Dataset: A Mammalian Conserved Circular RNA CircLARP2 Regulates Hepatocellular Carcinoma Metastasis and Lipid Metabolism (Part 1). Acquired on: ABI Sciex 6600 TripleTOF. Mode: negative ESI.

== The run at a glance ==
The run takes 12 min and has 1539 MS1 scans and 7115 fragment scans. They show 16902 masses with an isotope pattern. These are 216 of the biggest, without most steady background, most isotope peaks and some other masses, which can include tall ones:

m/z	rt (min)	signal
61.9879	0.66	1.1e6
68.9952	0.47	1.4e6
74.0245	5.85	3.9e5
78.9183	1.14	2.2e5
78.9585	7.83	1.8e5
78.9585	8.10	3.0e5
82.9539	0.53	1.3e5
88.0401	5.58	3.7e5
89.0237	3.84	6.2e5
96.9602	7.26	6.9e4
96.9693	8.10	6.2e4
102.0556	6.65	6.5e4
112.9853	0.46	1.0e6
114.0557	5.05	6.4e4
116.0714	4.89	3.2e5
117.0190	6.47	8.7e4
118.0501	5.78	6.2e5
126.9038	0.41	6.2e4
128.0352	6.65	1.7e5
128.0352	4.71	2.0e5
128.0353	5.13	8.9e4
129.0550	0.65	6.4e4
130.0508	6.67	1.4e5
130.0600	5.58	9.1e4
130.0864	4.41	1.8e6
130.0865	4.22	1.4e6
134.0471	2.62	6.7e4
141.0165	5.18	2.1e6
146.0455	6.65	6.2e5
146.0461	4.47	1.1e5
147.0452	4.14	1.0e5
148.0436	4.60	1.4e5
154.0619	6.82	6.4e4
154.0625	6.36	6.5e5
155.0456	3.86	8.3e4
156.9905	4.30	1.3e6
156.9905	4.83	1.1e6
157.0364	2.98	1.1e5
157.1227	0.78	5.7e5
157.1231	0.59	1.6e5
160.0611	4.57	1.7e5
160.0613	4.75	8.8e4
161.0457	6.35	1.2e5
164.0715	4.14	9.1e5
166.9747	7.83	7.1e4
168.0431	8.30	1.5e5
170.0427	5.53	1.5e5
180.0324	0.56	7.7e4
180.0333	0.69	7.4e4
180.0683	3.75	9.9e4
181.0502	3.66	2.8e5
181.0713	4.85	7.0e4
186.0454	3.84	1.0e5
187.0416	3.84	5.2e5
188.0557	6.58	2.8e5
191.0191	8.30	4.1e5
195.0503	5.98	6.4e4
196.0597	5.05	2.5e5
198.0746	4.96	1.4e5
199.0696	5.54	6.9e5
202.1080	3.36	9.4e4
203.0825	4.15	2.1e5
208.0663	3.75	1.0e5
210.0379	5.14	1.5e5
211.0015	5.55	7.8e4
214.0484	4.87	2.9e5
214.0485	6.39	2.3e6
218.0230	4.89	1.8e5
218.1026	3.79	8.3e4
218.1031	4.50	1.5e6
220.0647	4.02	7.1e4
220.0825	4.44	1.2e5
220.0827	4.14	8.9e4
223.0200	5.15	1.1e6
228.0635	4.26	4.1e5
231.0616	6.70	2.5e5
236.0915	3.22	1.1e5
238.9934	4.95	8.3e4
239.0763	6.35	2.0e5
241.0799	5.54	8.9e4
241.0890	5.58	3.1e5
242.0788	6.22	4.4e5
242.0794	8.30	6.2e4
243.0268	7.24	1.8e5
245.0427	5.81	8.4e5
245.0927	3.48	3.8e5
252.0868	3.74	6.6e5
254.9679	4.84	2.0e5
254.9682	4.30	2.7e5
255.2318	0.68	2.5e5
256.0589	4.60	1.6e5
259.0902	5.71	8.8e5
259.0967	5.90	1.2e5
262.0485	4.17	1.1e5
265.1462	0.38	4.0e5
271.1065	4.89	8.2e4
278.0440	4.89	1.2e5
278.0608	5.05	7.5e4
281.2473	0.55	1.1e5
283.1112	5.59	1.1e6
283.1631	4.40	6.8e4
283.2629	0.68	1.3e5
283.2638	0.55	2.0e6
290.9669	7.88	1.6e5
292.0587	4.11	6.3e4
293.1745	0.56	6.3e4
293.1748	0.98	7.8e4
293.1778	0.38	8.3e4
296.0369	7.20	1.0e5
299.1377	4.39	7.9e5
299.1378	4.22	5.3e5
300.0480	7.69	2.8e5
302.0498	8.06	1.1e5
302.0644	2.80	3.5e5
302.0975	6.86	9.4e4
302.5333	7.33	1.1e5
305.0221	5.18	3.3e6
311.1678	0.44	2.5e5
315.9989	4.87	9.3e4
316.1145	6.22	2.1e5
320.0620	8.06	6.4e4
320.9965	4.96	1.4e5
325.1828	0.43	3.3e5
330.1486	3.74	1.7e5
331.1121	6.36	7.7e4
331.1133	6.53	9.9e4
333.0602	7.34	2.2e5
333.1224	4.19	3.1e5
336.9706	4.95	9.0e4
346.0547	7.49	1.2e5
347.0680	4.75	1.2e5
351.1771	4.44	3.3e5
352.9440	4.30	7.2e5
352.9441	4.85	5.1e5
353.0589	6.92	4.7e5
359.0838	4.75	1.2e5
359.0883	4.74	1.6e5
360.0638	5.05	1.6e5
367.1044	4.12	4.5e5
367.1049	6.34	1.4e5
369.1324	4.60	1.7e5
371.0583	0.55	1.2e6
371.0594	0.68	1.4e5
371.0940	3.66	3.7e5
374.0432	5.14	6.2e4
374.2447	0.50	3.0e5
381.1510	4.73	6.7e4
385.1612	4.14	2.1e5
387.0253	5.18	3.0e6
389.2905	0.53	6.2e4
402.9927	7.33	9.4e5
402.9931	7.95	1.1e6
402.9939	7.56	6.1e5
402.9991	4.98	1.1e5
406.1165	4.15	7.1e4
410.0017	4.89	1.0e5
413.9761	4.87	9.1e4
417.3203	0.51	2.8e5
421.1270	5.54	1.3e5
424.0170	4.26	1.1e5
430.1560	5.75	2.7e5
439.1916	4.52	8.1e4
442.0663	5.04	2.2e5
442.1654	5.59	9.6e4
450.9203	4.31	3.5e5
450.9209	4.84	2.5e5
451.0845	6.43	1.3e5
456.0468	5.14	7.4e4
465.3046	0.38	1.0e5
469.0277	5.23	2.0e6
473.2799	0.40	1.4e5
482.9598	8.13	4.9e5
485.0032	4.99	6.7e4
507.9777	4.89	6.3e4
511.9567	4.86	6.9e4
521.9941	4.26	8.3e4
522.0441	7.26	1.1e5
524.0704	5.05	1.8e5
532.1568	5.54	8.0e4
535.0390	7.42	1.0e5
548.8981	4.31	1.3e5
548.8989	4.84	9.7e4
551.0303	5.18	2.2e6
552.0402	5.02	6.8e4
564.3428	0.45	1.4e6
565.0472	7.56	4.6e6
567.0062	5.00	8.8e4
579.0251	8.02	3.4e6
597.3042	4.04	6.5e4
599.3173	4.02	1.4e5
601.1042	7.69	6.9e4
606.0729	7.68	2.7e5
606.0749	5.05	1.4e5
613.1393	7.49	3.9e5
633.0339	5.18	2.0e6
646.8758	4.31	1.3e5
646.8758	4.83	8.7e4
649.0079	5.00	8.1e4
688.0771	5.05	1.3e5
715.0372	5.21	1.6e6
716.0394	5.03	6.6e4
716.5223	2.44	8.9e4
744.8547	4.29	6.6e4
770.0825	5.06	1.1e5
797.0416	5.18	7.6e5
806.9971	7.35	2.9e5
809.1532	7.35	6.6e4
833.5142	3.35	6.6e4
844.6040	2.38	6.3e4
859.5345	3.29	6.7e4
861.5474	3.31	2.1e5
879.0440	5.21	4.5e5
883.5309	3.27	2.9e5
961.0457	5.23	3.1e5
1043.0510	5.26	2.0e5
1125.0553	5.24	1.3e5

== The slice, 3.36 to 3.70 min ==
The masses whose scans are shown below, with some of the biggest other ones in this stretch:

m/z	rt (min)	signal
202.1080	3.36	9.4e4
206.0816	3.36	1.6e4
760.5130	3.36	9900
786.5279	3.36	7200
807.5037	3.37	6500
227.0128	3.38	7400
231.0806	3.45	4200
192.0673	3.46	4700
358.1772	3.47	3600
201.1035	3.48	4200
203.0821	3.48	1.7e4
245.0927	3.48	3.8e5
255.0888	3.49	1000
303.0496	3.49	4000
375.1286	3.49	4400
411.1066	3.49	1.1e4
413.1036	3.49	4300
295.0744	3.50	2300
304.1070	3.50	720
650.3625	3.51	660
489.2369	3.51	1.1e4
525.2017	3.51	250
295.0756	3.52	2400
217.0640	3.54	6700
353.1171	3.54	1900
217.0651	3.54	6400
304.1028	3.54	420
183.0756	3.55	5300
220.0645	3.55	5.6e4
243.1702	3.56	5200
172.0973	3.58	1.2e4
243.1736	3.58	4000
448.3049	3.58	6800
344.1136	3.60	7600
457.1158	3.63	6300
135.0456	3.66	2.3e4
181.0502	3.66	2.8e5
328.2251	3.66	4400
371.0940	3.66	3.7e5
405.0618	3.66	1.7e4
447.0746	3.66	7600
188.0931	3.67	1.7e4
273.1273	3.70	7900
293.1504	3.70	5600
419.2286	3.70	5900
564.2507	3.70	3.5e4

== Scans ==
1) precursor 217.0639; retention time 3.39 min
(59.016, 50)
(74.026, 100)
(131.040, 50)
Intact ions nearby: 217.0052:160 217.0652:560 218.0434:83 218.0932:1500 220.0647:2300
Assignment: The ion is C8H13N2O3S-. A better scan would help confirm this.
Peak assignments:
74.026: C2H4NO2-

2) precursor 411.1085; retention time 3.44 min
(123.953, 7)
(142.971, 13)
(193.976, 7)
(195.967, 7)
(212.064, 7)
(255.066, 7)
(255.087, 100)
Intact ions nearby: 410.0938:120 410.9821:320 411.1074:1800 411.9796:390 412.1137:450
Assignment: Ion formula probably C17H20ClN4O6-.

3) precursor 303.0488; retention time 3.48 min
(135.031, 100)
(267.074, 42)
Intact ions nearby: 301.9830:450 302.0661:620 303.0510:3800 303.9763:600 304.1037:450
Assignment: Likely Inosine, O=c1nc[nH]c2c1ncn2C1OC(CO)C(O)C1O (C10H12N4O5, [M+Cl]-).
Possible structures for C10H12N4O5 [M+Cl]- (probability):
Inosine, O=c1nc[nH]c2c1ncn2C1OC(CO)C(O)C1O (0.78)
something else (0.22)
Peak assignments:
267.074: C10H11N4O5- loss of HCl
135.031: C5H3N4O- from *n1cnc2c(=O)nc[nH]c21

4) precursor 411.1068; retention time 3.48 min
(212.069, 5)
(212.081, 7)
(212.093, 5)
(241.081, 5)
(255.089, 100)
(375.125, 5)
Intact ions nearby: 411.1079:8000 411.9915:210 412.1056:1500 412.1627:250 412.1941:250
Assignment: Likely Riboflavin, Cc1cc2nc3c(=O)[nH]c(=O)nc-3n(CC(O)C(O)C(O)CO)c2cc1C (C17H20N4O6, [M+Cl]-). Likely class: Pteridines and derivatives.
Possible structures for C17H20N4O6 [M+Cl]- (probability):
Riboflavin, Cc1cc2nc3c(=O)[nH]c(=O)nc-3n(CC(O)C(O)C(O)CO)c2cc1C (0.72)
Cc1cc2nc(-c3nnco3)c(=O)n(CC(O)C(O)C(O)CO)c2cc1C (0.07)
Cc1cc(CC(O)C(O)C(O)CO)c2nc3[nH]c(=O)[nH]c(=O)c3nc2c1C (0.05)
Cc1cc2nc3[nH]c(=O)n(CC(O)C(O)C(O)CO)c(=O)c3nc2cc1C (0.05)
Cc1cccc2c1nc1c(=O)n(C)c(=O)nc-1n2CC(O)C(O)C(O)CO (0.04)
something else (0.07)
Peak assignments:
241.081: C10H13N2O5-
212.093: C10H14NO4-

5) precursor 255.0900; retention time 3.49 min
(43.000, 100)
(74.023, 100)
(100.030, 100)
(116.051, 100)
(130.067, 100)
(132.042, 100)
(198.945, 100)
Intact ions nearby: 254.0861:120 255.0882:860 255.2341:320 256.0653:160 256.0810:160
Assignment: Comes out with scan 4, which has this ion among its fragments, so it may be a piece broken off in the ion source. Going by this scan only: Ion formula probably C13H11N4O2-. May be an in-source fragment.

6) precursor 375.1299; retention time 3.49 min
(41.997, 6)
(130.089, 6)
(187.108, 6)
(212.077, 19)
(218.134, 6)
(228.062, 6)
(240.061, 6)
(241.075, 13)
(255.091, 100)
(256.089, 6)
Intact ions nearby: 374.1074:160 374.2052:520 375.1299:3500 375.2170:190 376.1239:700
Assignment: Elutes with scan 4, and the two masses fit one molecule, C17H20N4O6, as [M+Cl]- there and [M-H]- here. C17H20N4O6, seen as [M-H]-. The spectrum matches Riboflavin, Cc1cc2nc3c(O)nc(=O)nc-3n(CC(O)C(O)C(O)CO)c2cc1C (MSI level 2).
Peak assignments:
240.061: C9H10N3O5-

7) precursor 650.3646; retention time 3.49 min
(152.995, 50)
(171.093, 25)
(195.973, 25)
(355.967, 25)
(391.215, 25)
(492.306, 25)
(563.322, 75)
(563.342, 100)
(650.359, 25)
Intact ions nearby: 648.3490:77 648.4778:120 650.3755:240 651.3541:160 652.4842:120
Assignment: Ion formula probably C31H57NO11P-. A better scan would help confirm this.

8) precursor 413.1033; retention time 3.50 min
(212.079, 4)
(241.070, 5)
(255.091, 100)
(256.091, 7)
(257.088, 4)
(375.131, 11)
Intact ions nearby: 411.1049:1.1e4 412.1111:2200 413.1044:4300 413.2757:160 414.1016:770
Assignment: [M+Cl]- of C17H20N4O6; a weak lead is Riboflavin, Cc1cc2nc3c(=O)[nH]c(=O)nc-3n(CC(O)C(O)C(O)CO)c2cc1C or something close to it. What was isolated is the M+2 isotope of that ion.

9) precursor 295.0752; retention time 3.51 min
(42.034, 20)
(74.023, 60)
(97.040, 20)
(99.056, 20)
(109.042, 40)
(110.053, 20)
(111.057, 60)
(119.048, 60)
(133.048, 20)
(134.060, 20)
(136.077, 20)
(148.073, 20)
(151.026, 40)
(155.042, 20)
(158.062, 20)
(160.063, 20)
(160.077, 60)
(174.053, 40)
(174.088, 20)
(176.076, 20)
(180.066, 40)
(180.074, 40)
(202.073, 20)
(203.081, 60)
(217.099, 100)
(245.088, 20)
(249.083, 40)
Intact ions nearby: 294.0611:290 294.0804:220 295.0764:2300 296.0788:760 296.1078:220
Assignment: Small ions: 111.057 C5H7N2O-, 42.034 C2H4N-.

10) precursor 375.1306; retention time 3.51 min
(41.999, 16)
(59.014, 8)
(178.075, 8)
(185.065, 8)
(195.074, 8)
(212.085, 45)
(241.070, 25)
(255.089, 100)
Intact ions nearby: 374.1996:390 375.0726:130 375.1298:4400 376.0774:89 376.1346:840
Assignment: Comes out with scan 4, and together they fit one molecule, C17H20N4O6, as [M+Cl]- there and [M-H]- here. Likely Riboflavin, Cc1cc2nc3c(=O)[nH]c(=O)nc-3n(CC(O)C(O)C(O)CO)c2cc1C (C17H20N4O6, [M-H]-). Likely class: Pteridines and derivatives.
Possible structures for C17H20N4O6 [M-H]- (probability):
Riboflavin, Cc1cc2nc3c(=O)[nH]c(=O)nc-3n(CC(O)C(O)C(O)CO)c2cc1C (0.81)
something else (0.19)
Peak assignments:
195.074: C4H11N4O5-
59.014: C2H3O2-
41.999: CNO- cyanate

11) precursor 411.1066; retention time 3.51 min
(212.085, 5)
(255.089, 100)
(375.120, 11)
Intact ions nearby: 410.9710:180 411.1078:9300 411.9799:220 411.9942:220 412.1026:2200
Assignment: Likely Riboflavin, Cc1cc2nc3c(=O)[nH]c(=O)nc-3n(CC(O)C(O)C(O)CO)c2cc1C (C17H20N4O6, [M+Cl]-). Likely class: Pteridines and derivatives.
Possible structures for C17H20N4O6 [M+Cl]- (probability):
Riboflavin, Cc1cc2nc3c(=O)[nH]c(=O)nc-3n(CC(O)C(O)C(O)CO)c2cc1C (0.72)
Cc1cc2nc(-c3nnco3)c(=O)n(CC(O)C(O)C(O)CO)c2cc1C (0.07)
Cc1cc(CC(O)C(O)C(O)CO)c2nc3[nH]c(=O)[nH]c(=O)c3nc2c1C (0.05)
Cc1cc2nc3[nH]c(=O)n(CC(O)C(O)C(O)CO)c(=O)c3nc2cc1C (0.05)
Cc1cccc2c1nc1c(=O)n(C)c(=O)nc-1n2CC(O)C(O)C(O)CO (0.04)
something else (0.07)
Peak assignments:
212.085: C11H15ClNO-

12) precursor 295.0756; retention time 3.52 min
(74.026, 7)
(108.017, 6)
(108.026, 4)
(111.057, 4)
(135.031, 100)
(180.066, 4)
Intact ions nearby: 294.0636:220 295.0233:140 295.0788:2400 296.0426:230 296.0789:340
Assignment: Candidate ion formulas, none certain: C13H15N2O4S-, score 0.65. Top candidate: [M-H]- of C13H16N2O4S. If C13H15N2O4S-: assigned ions: 180.066 C9H10NO3-, 111.057 C5H7N2O-, 74.026 C2H4NO2-.

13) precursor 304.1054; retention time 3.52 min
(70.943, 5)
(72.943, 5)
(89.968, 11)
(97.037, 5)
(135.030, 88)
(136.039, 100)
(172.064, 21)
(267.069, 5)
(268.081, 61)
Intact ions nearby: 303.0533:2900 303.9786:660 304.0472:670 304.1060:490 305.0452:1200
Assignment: Candidate ion formulas, none certain: C12H18NO8-, score 0.13. The spectrum may be mixed.

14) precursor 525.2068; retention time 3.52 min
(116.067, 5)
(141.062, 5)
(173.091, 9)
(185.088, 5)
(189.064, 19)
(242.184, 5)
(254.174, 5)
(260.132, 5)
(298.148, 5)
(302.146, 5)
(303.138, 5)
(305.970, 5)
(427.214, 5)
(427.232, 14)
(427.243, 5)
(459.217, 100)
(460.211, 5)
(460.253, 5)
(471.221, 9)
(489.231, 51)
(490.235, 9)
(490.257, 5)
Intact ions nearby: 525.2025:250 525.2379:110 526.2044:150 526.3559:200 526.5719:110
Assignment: Losses from the precursor: HCl to 489.231. The spectrum may be mixed.

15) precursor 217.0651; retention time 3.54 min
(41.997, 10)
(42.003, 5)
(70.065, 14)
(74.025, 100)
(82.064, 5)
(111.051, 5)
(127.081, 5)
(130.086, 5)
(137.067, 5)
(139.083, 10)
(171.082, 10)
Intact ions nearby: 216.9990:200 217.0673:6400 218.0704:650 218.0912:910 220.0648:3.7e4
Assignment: Small ions: 74.025 C2H4NO2-, 70.065 C4H8N-. Often a marker: 74.025 (glycinate); isomers are possible. Candidate ion formulas, none certain: C8H13N2O3S-, score 0.17.

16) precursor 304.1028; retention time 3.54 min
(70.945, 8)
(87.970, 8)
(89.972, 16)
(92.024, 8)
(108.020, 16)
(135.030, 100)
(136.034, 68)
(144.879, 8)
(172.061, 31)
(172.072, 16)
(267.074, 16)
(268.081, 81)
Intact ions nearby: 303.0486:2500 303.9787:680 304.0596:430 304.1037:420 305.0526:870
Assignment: Losses from the precursor: 2 H2O to 268.081, C5H8O4 to 172.061. Small ions: 172.072 C6H10N3O3-. The spectrum may be mixed.

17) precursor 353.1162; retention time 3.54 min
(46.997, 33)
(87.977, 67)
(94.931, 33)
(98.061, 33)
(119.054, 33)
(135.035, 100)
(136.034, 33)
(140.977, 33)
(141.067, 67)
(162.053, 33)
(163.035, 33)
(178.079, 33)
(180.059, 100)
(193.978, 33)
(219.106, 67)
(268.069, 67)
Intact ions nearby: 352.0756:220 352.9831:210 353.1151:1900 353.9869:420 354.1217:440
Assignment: Likely formula C16H22N2O5S ([M-H]-, ion C16H21N2O5S-). A better scan would help confirm this.
Possible structures for C16H22N2O5S [M-H]- (probability):
N-acetyl-methionyl-tyrosine, CSCCC(NC(C)=O)C(=O)NC(Cc1ccc(O)cc1)C(=O)O (0.35)
something else (0.65)
Peak assignments:
141.067: C6H9N2O2-
140.977: C4HN2O2S-
119.054: C5H11OS-
98.061: C5H8NO-
46.997: CH3S-

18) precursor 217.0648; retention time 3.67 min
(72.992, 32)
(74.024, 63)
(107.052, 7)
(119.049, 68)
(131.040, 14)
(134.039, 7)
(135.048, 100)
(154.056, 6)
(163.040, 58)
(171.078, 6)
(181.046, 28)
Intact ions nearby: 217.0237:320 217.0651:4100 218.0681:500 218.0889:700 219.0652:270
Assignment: Likely formula C8H14N2O3S ([M-H]-, ion C8H13N2O3S-). Likely class: Carboxylic acids and derivatives. A better scan would help confirm this.
Possible structures for C8H14N2O3S [M-H]- (probability):
CC1(C)SCNC1C(=O)NCC(=O)O (in silico) (0.13)
something else (0.87)
Peak assignments:
171.078: C7H11N2O3- loss of CH2S
135.048: C5H11O2S- loss of C3H2N2O
119.049: C8H7O-
107.052: C4H11OS-
74.024: C2H4NO2-
72.992: C2HO3-

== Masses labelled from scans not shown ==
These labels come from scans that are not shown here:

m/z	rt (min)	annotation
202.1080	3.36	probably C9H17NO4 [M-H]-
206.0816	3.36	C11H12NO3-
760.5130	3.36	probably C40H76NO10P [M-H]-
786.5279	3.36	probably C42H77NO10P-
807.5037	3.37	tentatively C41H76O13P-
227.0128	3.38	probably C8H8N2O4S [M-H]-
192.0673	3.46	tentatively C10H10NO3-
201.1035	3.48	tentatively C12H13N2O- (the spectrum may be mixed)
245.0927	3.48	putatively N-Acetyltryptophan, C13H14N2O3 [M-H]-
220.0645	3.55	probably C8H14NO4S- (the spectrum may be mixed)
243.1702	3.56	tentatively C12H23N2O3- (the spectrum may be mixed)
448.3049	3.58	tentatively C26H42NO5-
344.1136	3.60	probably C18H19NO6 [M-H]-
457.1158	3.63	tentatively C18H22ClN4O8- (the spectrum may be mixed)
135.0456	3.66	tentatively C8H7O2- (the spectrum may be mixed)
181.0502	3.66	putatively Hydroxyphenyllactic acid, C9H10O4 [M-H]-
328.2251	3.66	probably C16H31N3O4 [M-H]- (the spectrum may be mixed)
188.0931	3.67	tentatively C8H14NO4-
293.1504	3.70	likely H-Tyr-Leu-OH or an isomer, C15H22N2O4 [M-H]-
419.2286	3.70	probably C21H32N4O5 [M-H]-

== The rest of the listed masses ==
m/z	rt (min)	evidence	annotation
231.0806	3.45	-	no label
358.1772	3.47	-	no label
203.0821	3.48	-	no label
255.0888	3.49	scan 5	tentatively C13H11N4O2-
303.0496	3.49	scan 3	likely Inosine, C10H12N4O5 [M+Cl]-
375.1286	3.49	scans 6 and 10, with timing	probably [M-H]- of the molecule that gives 411.1066 (likely Riboflavin)
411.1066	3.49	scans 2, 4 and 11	likely Riboflavin, C17H20N4O6 [M+Cl]-
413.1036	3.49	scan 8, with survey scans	probably an isotope peak of 411.1066
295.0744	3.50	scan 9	no label
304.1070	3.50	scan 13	no label
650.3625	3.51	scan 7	tentatively C31H57NO11P-
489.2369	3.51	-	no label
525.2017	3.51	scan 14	no label
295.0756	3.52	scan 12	no label
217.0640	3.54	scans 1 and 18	probably C8H14N2O3S [M-H]-
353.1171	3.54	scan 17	probably C16H22N2O5S [M-H]-
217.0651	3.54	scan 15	no label
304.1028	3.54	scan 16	no label
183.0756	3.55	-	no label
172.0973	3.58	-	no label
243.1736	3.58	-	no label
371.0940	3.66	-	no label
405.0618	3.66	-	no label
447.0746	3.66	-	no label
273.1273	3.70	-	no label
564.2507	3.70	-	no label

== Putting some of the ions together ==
- At 3.49 min, 2 masses probably come from one molecule, likely Riboflavin (C17H20N4O6): 411.1066 [M+Cl]- and 375.1286 [M-H]-.